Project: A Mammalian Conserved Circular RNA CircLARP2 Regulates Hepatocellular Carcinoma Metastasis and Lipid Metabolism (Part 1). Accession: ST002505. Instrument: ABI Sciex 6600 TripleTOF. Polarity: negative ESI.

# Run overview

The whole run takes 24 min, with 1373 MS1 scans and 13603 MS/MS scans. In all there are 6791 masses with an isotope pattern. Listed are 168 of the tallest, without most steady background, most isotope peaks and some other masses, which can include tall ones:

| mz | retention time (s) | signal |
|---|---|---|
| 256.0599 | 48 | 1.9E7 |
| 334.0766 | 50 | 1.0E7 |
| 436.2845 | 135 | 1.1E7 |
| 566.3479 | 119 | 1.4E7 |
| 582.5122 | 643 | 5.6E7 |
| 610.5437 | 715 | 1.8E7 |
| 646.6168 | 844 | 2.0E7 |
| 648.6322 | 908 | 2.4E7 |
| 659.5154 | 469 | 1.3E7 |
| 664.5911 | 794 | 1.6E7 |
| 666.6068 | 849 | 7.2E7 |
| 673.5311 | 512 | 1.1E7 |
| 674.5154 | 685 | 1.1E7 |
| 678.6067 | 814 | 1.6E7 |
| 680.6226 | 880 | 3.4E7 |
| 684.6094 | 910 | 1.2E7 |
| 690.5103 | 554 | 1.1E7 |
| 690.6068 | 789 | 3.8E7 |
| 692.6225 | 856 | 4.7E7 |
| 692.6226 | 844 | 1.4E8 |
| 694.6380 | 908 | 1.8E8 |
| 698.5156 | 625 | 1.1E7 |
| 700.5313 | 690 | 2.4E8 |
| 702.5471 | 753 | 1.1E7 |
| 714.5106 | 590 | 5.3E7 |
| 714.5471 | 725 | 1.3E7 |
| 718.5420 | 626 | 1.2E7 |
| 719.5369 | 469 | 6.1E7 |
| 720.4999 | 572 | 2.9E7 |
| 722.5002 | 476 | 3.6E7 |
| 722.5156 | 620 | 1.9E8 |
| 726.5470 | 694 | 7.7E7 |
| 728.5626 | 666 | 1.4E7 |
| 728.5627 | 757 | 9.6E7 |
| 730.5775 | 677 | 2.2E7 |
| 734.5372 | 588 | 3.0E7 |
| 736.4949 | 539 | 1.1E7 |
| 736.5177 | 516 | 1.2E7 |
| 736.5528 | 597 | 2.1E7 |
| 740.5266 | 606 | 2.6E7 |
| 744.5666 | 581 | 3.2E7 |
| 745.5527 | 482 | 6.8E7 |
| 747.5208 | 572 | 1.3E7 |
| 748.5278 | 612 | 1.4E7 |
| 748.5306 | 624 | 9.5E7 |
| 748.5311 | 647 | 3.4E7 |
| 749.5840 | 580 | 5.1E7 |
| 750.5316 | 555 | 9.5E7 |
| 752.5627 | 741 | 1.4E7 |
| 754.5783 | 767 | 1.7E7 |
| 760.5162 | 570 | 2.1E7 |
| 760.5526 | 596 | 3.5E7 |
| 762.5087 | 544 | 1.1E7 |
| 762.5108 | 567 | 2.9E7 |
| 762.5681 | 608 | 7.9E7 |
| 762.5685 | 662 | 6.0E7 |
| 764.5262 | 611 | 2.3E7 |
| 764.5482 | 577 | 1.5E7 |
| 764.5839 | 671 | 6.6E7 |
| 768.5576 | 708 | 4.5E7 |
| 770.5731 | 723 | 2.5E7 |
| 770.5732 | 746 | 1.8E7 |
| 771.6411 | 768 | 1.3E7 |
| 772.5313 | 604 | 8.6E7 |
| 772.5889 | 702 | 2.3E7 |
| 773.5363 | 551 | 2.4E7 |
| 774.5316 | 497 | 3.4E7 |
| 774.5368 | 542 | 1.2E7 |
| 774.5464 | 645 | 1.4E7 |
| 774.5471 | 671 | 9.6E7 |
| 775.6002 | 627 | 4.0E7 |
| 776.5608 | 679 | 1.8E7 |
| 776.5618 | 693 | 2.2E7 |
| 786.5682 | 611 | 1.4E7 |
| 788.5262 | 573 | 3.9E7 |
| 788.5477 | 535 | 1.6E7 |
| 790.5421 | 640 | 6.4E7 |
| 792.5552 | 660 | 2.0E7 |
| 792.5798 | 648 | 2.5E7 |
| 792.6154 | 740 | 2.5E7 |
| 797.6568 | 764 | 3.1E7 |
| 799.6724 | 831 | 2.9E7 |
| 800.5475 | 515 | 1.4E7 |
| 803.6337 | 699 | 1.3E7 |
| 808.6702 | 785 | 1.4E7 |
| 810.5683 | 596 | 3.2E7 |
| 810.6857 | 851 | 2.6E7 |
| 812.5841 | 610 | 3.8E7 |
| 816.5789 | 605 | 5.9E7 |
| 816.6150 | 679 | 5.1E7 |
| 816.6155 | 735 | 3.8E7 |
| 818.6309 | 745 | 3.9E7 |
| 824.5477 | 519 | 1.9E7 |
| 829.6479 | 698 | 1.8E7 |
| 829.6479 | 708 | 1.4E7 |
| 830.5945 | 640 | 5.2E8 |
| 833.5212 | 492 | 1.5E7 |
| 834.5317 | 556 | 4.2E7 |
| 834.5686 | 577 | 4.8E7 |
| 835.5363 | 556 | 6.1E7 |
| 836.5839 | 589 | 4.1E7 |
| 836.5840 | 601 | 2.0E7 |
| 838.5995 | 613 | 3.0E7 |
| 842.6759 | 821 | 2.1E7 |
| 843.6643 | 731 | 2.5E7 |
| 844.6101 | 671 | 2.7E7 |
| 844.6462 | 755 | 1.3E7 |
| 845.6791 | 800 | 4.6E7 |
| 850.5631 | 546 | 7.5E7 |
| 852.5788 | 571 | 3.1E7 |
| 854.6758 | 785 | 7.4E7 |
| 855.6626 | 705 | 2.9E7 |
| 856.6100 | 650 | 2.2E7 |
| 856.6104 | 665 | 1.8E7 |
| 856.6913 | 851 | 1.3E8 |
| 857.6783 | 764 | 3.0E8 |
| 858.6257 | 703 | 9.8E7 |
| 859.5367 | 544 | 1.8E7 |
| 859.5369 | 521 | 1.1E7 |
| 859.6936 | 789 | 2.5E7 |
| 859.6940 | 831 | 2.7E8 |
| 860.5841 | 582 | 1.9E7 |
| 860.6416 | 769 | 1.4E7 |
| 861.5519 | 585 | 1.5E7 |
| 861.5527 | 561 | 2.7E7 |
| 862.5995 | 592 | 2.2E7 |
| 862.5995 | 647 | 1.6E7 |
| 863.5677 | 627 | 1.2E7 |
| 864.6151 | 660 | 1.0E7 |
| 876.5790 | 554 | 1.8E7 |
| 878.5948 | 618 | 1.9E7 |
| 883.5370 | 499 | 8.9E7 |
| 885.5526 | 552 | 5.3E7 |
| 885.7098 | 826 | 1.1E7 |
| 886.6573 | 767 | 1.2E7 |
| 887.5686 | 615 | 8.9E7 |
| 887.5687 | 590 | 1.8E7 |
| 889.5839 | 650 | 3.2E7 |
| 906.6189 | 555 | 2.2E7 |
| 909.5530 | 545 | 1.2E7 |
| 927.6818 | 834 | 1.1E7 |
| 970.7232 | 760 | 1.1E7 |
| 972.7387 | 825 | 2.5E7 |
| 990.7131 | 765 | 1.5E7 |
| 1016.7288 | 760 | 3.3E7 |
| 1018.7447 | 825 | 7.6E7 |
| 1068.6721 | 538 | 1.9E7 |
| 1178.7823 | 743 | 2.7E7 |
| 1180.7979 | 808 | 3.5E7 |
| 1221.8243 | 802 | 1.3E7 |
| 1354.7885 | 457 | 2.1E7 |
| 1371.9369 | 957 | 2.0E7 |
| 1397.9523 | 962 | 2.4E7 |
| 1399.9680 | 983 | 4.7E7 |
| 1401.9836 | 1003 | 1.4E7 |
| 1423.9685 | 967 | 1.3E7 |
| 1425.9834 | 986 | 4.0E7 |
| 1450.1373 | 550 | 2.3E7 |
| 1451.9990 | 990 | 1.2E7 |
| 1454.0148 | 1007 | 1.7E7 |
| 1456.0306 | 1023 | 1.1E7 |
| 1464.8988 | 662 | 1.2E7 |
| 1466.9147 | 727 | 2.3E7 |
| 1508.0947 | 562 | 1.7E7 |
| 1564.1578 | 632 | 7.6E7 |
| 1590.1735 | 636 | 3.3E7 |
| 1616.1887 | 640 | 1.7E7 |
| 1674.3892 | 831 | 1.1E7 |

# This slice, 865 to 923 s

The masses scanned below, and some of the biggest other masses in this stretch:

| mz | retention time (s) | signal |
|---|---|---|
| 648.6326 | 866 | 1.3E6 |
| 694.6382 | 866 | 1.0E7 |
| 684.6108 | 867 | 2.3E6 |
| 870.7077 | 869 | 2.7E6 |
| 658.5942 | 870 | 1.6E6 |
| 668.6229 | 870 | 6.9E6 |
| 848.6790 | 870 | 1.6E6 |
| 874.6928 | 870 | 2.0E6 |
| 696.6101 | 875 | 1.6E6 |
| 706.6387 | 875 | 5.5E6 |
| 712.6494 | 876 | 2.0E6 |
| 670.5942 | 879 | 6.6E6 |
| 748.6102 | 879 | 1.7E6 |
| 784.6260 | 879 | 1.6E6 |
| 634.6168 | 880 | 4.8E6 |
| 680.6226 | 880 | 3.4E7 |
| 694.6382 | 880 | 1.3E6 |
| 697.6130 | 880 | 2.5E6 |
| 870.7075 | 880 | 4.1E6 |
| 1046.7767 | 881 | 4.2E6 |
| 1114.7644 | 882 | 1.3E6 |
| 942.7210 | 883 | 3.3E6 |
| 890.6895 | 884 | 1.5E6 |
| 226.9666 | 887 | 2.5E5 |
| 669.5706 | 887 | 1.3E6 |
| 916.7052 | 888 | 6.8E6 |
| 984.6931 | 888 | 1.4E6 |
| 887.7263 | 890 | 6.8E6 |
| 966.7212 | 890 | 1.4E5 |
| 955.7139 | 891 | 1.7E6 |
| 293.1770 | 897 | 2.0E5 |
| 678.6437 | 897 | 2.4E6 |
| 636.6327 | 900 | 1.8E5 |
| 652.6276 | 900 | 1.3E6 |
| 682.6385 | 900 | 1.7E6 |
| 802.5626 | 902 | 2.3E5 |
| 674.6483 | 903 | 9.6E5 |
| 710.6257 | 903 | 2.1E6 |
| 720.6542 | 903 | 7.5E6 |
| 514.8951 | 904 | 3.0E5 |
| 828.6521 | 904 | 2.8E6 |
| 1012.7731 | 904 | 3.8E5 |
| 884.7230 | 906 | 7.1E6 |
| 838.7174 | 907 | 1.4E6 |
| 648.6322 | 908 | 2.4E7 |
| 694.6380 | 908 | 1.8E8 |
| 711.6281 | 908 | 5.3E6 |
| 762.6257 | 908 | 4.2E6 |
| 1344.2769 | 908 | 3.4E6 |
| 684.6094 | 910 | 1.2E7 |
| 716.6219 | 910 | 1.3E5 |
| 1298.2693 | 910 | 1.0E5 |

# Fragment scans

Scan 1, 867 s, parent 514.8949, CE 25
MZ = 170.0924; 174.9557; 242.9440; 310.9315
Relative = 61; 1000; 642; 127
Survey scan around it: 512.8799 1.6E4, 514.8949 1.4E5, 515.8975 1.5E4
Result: Likely inorganic or metal-containing ion. Confidence 0.80.

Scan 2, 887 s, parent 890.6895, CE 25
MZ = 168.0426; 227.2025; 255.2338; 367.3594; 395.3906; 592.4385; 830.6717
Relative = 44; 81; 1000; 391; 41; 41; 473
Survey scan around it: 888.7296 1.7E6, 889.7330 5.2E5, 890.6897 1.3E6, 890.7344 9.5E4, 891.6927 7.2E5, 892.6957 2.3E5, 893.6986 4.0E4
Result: phosphatidylcholine; PC 16:0_24:0; C48H96NO8P; [M+HCOO]-.
Assigned peaks:
- 395.3906 C26H51O2-
- 367.3594 C24H47O2-
- 255.2338 C16H31O2-
- 227.2025 C14H27O2-
- 168.0426 C4H11NO4P-

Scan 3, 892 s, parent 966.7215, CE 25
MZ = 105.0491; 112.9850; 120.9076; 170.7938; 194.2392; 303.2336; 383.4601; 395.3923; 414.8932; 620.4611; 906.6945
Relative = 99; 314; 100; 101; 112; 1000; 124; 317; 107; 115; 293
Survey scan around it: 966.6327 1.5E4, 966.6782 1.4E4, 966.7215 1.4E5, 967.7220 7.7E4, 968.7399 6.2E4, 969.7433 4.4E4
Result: [M+HCOO]- of PC 20:4_26:0, C54H100NO8P (rule-based lipid annotation).
Assigned peaks:
- 620.4611 C37H65O5P-•
- 303.2336 C20H31O2-

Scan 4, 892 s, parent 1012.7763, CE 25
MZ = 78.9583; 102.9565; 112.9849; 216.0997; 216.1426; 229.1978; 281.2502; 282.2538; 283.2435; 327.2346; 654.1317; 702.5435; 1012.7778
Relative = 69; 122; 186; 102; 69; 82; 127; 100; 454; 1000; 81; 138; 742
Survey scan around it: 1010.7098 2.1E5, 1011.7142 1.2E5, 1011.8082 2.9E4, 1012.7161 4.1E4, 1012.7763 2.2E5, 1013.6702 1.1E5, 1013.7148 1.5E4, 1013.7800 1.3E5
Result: Likely formula C61H108NO8P ([M-H]-, ion C61H107NO8P-). Confidence 0.95. Class: Glycerophospholipids.
Structure candidates for C61H108NO8P [M-H]-, most likely first:
- CCC=CCC=CCC=CCC=CCC=CCC=CCCC(=O)OC(COC=CCCCCCCCCCCCCCC)COP(=O)(O)OCCNC(=O)CCCCCCCCCCCCCCCCC, p=0.23
- CCC=CCC=CCC=CCC=CCC=CCC=CCCC(=O)OC(COC=CCCCCCCCCCCCCCCCC)COP(=O)(O)OCCNC(=O)CCCCCCCCCCCCCCC, p=0.14
- CCC=CCC=CCC=CCC=CCC=CCC=CCCC(=O)OC(COC=CCCCCCCCCCCCCCCCCCCCC)COP(=O)(O)OCCNC(=O)CCCCCCCCCCC, p=0.03
- other, p=0.60
Assigned peaks:
- 1012.7778 C61H107NO8P- precursor
- 327.2346 C22H31O2-
- 283.2435 C21H31-
- 281.2502 C18H33O2-
- 229.1978 C17H25-
- 78.9583 O3P-

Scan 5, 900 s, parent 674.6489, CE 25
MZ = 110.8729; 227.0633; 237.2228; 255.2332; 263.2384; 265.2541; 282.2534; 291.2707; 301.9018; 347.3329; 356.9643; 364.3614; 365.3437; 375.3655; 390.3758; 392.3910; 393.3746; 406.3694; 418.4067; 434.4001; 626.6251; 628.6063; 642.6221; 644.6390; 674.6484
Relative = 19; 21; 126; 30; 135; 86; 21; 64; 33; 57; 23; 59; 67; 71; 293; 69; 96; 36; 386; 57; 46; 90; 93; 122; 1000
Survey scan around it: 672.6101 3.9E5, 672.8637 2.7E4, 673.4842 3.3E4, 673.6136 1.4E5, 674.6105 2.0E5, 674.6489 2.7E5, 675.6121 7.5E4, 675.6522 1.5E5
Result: The ion is C44H84NO3-. Confidence 0.99. Class: Sphingolipids.
Assigned peaks:
- 674.6484 C44H84NO3- precursor
- 642.6221 C43H80NO2- (loss of CH4O)
- 628.6063 C42H78NO2- (loss of C2H6O)
- 626.6251 C43H80NO- (loss of CH4O2)
- 418.4067 C28H52NO-
- 406.3694 C26H48NO2-
- 393.3746 C26H49O2-
- 392.3910 C26H50NO-
- 390.3758 C26H48NO-
- 365.3437 C24H45O2-
- 347.3329 C24H43O-
- 291.2707 C20H35O-
- 265.2541 C18H33O-
- 263.2384 C18H31O-
- 255.2332 C16H31O2-
- 237.2228 C16H29O-

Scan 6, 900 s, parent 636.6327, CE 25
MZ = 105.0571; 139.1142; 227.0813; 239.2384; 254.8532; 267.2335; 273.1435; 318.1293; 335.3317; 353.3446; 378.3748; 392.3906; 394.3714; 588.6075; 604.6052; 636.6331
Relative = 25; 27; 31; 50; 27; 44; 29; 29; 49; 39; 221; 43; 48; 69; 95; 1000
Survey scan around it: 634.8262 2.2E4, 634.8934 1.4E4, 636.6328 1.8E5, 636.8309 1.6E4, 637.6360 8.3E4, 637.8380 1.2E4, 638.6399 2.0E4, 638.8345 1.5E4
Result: Likely formula C41H83NO3 ([M-H]-, ion C41H82NO3-). Confidence 0.94. Class: Sphingolipids.
Assigned peaks:
- 636.6331 C41H82NO3- precursor
- 604.6052 C40H78NO2- (loss of CH4O)
- 392.3906 C26H50NO-
- 378.3748 C25H48NO-
- 267.2335 C17H31O2-
- 239.2384 C16H31O-

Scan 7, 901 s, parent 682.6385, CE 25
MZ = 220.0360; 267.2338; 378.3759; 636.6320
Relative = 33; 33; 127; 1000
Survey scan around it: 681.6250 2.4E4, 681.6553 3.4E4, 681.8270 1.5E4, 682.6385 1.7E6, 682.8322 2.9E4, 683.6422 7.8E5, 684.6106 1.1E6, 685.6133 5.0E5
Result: Comes out with scan 6, and together they fit one molecule, C41H83NO3, as [M-H]- there and [M+HCOO]- here. So this ion is probably C42H84NO5-.
Assigned peaks:
- 636.6320 C41H82NO3- (loss of CH2O2)
- 378.3759 C25H48NO-

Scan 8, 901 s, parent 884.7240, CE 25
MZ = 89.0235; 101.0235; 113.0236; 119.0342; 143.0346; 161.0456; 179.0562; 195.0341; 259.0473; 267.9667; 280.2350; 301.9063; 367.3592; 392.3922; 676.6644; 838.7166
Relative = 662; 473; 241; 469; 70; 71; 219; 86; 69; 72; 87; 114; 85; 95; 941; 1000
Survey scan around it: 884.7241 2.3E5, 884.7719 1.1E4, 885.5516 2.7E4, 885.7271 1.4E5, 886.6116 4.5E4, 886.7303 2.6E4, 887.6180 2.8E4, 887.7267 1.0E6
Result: The ion is C51H98NO10-. Confidence 0.97. Class: Sphingolipids.
Assigned peaks:
- 838.7166 C50H96NO8- (loss of CH2O2)
- 676.6644 C44H86NO3-
- 367.3592 C24H47O2-
- 259.0473 C10H11O8-
- 179.0562 C6H11O6-
- 161.0456 C6H9O5-
- 143.0346 C6H7O4-

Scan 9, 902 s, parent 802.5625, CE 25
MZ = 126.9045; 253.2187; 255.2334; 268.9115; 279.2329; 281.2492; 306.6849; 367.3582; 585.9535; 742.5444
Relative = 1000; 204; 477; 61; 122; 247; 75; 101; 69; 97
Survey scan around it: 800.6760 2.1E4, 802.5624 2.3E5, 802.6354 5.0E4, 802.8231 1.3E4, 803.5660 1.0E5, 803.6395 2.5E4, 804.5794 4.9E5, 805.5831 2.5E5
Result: Level 3: PC 34:2 | C42H80NO8P | [M+HCOO]-.
Assigned peaks:
- 367.3582 C24H47O2-
- 281.2492 C18H33O2-
- 279.2329 C18H31O2-
- 255.2334 C16H31O2-
- 253.2187 C16H29O2-

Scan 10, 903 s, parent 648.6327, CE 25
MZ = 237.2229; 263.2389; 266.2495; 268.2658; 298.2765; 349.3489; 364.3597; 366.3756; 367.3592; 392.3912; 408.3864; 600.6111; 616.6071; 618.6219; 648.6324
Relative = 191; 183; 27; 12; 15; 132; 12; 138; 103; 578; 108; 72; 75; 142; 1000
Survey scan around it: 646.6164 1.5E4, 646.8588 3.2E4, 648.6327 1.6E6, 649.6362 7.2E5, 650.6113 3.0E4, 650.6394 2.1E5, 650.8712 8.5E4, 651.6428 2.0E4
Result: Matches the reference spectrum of Cer 42:1;O2: C42H83NO3, ion [M-H]-. (ceramide).
Assigned peaks:
- 648.6324 C42H82NO3- precursor
- 408.3864 C26H50NO2-
- 392.3912 C26H50NO-
- 367.3592 C24H47O2-
- 366.3756 C24H48NO-
- 349.3489 C24H45O-
- 298.2765 C18H36NO2-
- 268.2658 C17H34NO-
- 266.2495 C17H32NO-
- 263.2389 C18H31O-
- 237.2229 C16H29O-

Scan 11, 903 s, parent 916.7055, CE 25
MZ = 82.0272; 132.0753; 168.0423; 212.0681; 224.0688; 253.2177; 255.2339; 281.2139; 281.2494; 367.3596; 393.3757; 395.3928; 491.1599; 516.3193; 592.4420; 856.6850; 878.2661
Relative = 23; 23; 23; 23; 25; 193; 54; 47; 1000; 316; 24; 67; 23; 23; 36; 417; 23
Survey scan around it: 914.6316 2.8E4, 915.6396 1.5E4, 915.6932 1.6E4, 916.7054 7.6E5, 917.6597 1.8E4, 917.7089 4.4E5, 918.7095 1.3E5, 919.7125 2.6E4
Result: The fragments point to phosphatidylcholine: PC 18:1_24:0, C50H98NO8P, [M+HCOO]-.
Assigned peaks:
- 856.6850 C49H95NO8P- (loss of C2H4O2)
- 367.3596 C24H47O2-
- 281.2494 C18H33O2-
- 281.2139 C17H29O3-
- 255.2339 C16H31O2-
- 253.2177 C16H29O2-

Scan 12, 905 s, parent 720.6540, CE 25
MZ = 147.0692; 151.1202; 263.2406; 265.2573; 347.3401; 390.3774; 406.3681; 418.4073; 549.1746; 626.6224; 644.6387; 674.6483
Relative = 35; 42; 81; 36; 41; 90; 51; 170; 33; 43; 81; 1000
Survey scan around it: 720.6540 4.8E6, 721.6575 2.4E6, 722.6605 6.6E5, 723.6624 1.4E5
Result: Comes out with scan 5, and together they fit one molecule, C44H85NO3, as [M-H]- there and [M+HCOO]- here. That would make the ion C45H86NO5-.
Assigned peaks:
- 674.6483 C44H84NO3- (loss of CH2O2)
- 644.6387 C43H82NO2- (loss of C2H4O3)
- 418.4073 C28H52NO-

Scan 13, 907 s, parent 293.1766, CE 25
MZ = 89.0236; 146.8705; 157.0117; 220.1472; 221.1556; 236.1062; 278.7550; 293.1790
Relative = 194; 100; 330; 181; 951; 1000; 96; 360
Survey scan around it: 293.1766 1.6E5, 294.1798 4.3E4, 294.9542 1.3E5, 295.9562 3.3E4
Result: Likely formula C17H26O4 ([M-H]-, ion C17H25O4-). Confidence 0.97.
Assigned peaks:
- 293.1790 C17H25O4- precursor
- 236.1062 C13H16O4-•
- 221.1556 C14H21O2- (loss of C3H4O2)
- 220.1472 C14H20O2-•

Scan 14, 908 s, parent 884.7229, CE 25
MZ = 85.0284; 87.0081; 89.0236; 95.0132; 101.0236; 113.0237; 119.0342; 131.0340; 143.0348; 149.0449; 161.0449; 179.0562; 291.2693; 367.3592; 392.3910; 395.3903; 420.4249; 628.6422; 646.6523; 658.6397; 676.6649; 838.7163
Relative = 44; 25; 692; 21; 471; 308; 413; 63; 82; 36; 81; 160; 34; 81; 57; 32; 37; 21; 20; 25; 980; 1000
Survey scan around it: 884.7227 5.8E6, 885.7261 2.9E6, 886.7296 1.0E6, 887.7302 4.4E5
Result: The ion is C51H98NO10-. Confidence 0.97. Class: Sphingolipids.
Assigned peaks:
- 838.7163 C50H96NO8- (loss of CH2O2)
- 676.6649 C44H86NO3-
- 392.3910 C26H50NO-
- 367.3592 C24H47O2-
- 179.0562 C6H11O6-
- 143.0348 C6H7O4-

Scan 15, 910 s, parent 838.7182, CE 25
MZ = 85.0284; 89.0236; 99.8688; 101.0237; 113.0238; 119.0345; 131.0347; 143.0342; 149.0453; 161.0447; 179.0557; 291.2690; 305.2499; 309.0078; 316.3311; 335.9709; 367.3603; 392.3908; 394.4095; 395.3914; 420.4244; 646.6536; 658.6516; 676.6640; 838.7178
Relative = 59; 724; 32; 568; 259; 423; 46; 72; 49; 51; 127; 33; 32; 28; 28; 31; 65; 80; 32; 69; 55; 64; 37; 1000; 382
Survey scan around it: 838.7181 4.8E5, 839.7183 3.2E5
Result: Elutes with scan 8, whose fragments include this mass, so it may be a piece broken off in the ion source. From this scan alone: Likely formula C50H97NO8 ([M-H]-, ion C50H96NO8-). Confidence 0.99. Class: Sphingolipids.
Assigned peaks:
- 838.7178 C50H96NO8- precursor
- 676.6640 C44H86NO3- (loss of C6H10O5)
- 646.6536 C43H84NO2- (loss of C7H12O6)
- 395.3914 C26H51O2-
- 392.3908 C26H50NO-
- 179.0557 C6H11O6-
- 149.0453 C5H9O5-
- 131.0347 C5H7O4-
- 119.0345 C4H7O4-
- 113.0238 C5H5O3-

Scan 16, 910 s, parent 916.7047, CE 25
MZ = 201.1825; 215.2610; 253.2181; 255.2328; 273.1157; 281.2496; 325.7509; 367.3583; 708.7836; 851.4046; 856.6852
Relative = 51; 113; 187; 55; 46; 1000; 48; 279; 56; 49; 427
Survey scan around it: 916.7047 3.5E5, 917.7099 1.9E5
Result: Fragments are those of a phosphatidylcholine. Mass fits PC 18:1_24:0, C50H98NO8P, as [M+HCOO]-.
Assigned peaks:
- 367.3583 C24H47O2-
- 281.2496 C18H33O2-
- 255.2328 C16H31O2-
- 253.2181 C16H29O2-

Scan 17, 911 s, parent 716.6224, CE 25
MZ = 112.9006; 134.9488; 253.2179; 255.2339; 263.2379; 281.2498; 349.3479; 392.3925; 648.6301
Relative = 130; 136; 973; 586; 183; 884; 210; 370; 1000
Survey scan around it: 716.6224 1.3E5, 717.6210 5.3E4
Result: Elutes with scan 10, and together they fit one molecule, C42H83NO3, as [M-H]- there and [M-H+HCOONa]- here. Without that clue: The ion is best explained as C45H82NO5-.
Assigned peaks:
- 349.3479 C24H45O-
- 281.2498 C18H33O2-
- 263.2379 C18H31O-
- 255.2339 C16H31O2-
- 253.2179 C16H29O2-

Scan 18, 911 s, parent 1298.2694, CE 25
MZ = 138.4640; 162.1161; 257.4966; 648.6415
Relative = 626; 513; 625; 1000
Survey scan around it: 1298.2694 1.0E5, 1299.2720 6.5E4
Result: Appears at about the same time as scan 10, and together they fit one molecule, C42H83NO3, as [M-H]- there and [2M-H]- here. So this ion is probably C84H165N2O6-.

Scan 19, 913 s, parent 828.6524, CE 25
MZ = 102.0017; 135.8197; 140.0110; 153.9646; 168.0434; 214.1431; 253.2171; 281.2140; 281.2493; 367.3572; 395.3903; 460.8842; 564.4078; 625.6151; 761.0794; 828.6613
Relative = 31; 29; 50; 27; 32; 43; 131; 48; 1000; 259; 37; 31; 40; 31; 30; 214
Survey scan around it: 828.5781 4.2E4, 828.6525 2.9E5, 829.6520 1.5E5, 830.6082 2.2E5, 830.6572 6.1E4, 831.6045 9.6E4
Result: PE 18:1_24:0, C47H92NO8P, [M-H]-; phosphatidylethanolamine by its class-specific fragments.
Assigned peaks:
- 281.2493 C18H33O2-
- 281.2140 C17H29O3-
- 253.2171 C16H29O2-

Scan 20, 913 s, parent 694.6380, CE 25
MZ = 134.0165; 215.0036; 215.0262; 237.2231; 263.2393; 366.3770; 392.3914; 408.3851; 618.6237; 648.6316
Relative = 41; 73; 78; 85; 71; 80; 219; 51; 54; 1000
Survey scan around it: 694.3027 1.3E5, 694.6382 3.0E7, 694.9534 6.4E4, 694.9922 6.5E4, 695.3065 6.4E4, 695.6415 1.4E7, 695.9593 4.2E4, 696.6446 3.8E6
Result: Comes out with scan 10, and together they fit one molecule, C42H83NO3, as [M-H]- there and [M+HCOO]- here. The ion is then C43H84NO5-.
Assigned peaks:
- 648.6316 C42H82NO3- (loss of CH2O2)
- 408.3851 C26H50NO2-
- 392.3914 C26H50NO-
- 263.2393 C18H31O-
- 237.2231 C16H29O-

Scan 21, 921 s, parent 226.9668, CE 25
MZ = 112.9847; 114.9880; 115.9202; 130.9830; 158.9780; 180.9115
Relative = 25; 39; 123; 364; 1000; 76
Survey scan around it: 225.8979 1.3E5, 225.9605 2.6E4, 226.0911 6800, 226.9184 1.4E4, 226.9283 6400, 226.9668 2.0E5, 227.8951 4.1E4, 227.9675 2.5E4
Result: Likely inorganic or metal-containing ion. Confidence 0.80.

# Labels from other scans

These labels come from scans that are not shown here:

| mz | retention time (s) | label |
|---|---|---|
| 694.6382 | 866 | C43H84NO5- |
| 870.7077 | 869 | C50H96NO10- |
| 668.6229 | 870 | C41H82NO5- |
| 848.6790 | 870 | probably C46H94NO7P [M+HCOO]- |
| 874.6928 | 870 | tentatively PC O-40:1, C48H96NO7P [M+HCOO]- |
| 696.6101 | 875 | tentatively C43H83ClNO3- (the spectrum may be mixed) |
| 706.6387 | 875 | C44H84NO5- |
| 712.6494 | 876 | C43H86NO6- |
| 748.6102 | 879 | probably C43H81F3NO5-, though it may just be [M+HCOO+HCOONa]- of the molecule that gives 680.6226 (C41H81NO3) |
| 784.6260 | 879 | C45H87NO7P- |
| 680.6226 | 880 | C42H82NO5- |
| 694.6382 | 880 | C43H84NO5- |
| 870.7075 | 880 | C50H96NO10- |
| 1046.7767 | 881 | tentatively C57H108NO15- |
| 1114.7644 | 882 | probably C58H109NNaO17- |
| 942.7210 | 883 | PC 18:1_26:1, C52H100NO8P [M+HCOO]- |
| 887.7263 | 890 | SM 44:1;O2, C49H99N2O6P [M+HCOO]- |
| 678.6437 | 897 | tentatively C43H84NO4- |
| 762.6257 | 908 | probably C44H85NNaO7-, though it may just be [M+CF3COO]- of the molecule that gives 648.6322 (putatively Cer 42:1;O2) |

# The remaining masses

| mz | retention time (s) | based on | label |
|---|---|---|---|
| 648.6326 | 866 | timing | probably [M-H]- of the molecule that gives 694.6382 (C42H83NO3) |
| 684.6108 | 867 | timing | probably [M+Cl]- of the molecule that gives 694.6382 (C42H83NO3) |
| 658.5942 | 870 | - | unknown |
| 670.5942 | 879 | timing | probably [M+Cl]- of the molecule that gives 680.6226 (C41H81NO3) |
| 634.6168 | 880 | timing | probably [M-H]- of the molecule that gives 680.6226 (C41H81NO3) |
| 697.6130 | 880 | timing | probably [M+NO3]- of the molecule that gives 680.6226 (C41H81NO3) |
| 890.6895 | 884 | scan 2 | PC 16:0_24:0, C48H96NO8P [M+HCOO]- |
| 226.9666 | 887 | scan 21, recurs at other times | probably an inorganic or metal-containing ion (perhaps background, or a peak's tail) |
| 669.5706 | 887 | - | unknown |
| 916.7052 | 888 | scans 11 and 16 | PC 18:1_24:0, C50H98NO8P [M+HCOO]- |
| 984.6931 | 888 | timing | probably [M+HCOO+HCOONa]- of the molecule that gives 916.7052 (PC 18:1_24:0) |
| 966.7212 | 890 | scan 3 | PC 20:4_26:0, C54H100NO8P [M+HCOO]- |
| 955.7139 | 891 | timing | probably [M+HCOO+HCOONa]- of the molecule that gives 887.7263 (SM 44:1;O2) |
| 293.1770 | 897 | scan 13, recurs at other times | probably C17H26O4 [M-H]- (perhaps background, or a peak's tail) |
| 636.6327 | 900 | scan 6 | probably C41H83NO3 [M-H]- |
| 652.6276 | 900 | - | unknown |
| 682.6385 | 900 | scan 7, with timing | probably [M+HCOO]- of the molecule that gives 636.6327 (C41H83NO3) |
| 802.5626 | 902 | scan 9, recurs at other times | PC 34:2, C42H80NO8P [M+HCOO]- (perhaps background, or a peak's tail) |
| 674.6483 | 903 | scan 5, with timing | probably [M-H]- of the molecule that gives 720.6542 (C44H85NO3) |
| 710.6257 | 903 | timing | probably [M+Cl]- of the molecule that gives 720.6542 (C44H85NO3) |
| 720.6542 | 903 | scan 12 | C45H86NO5-, which with 674.6483 and 710.6257 fits [M+HCOO]- of C44H85NO3 |
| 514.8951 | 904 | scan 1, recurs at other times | probably an inorganic or metal-containing ion (perhaps background, or a peak's tail) |
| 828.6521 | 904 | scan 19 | PE 18:1_24:0, C47H92NO8P [M-H]- |
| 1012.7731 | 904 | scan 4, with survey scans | probably an isotope peak of 1011.7658, and not the ion that its scan alone suggests |
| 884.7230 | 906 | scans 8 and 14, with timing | probably [M+HCOO]- of the molecule that gives 838.7174 (C50H97NO8) |
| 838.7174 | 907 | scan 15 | probably C50H97NO8 [M-H]- |
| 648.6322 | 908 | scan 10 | putatively Cer 42:1;O2, C42H83NO3 [M-H]- |
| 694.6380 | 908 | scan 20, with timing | probably [M+HCOO]- of the molecule that gives 648.6322 (putatively Cer 42:1;O2) |
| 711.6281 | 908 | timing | probably [M+NO3]- of the molecule that gives 648.6322 (putatively Cer 42:1;O2) |
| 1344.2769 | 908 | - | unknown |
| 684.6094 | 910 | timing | probably [M+Cl]- of the molecule that gives 648.6322 (putatively Cer 42:1;O2) |
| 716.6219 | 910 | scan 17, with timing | C45H82NO5-, though it may just be [M-H+HCOONa]- of the molecule that gives 648.6322 (putatively Cer 42:1;O2) |
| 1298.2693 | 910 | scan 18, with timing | probably [2M-H]- of the molecule that gives 648.6322 (putatively Cer 42:1;O2) |

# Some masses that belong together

- At 866 s, 3 masses probably come from one molecule, C42H83NO3: 694.6382 [M+HCOO]-, 648.6326 [M-H]- and 684.6108 [M+Cl]-.
- At 880 s, 4 masses probably come from one molecule, C41H81NO3: 680.6226 [M+HCOO]-, 634.6168 [M-H]-, 670.5942 [M+Cl]- and 697.6130 [M+NO3]-.
- At 888 s, 2 masses probably come from one molecule, PC 18:1_24:0 (C50H98NO8P): 916.7052 [M+HCOO]- and 984.6931 [M+HCOO+HCOONa]-.
- At 890 s, 2 masses probably come from one molecule, SM 44:1;O2 (C49H99N2O6P): 887.7263 [M+HCOO]- and 955.7139 [M+HCOO+HCOONa]-.
- At 900 s, 2 masses probably come from one molecule, C41H83NO3: 636.6327 [M-H]- and 682.6385 [M+HCOO]-.
- At 903 s, 3 masses probably come from one molecule, C44H85NO3: 720.6542 [M+HCOO]-, 674.6483 [M-H]- and 710.6257 [M+Cl]-.
- At 907 s, 2 masses probably come from one molecule, C50H97NO8: 838.7174 [M-H]- and 884.7230 [M+HCOO]-.
- At 908 s, 5 masses probably come from one molecule, putatively Cer 42:1;O2 (C42H83NO3): 648.6322 [M-H]-, 694.6380 [M+HCOO]-, 684.6094 [M+Cl]-, 711.6281 [M+NO3]- and 1298.2693 [2M-H]-.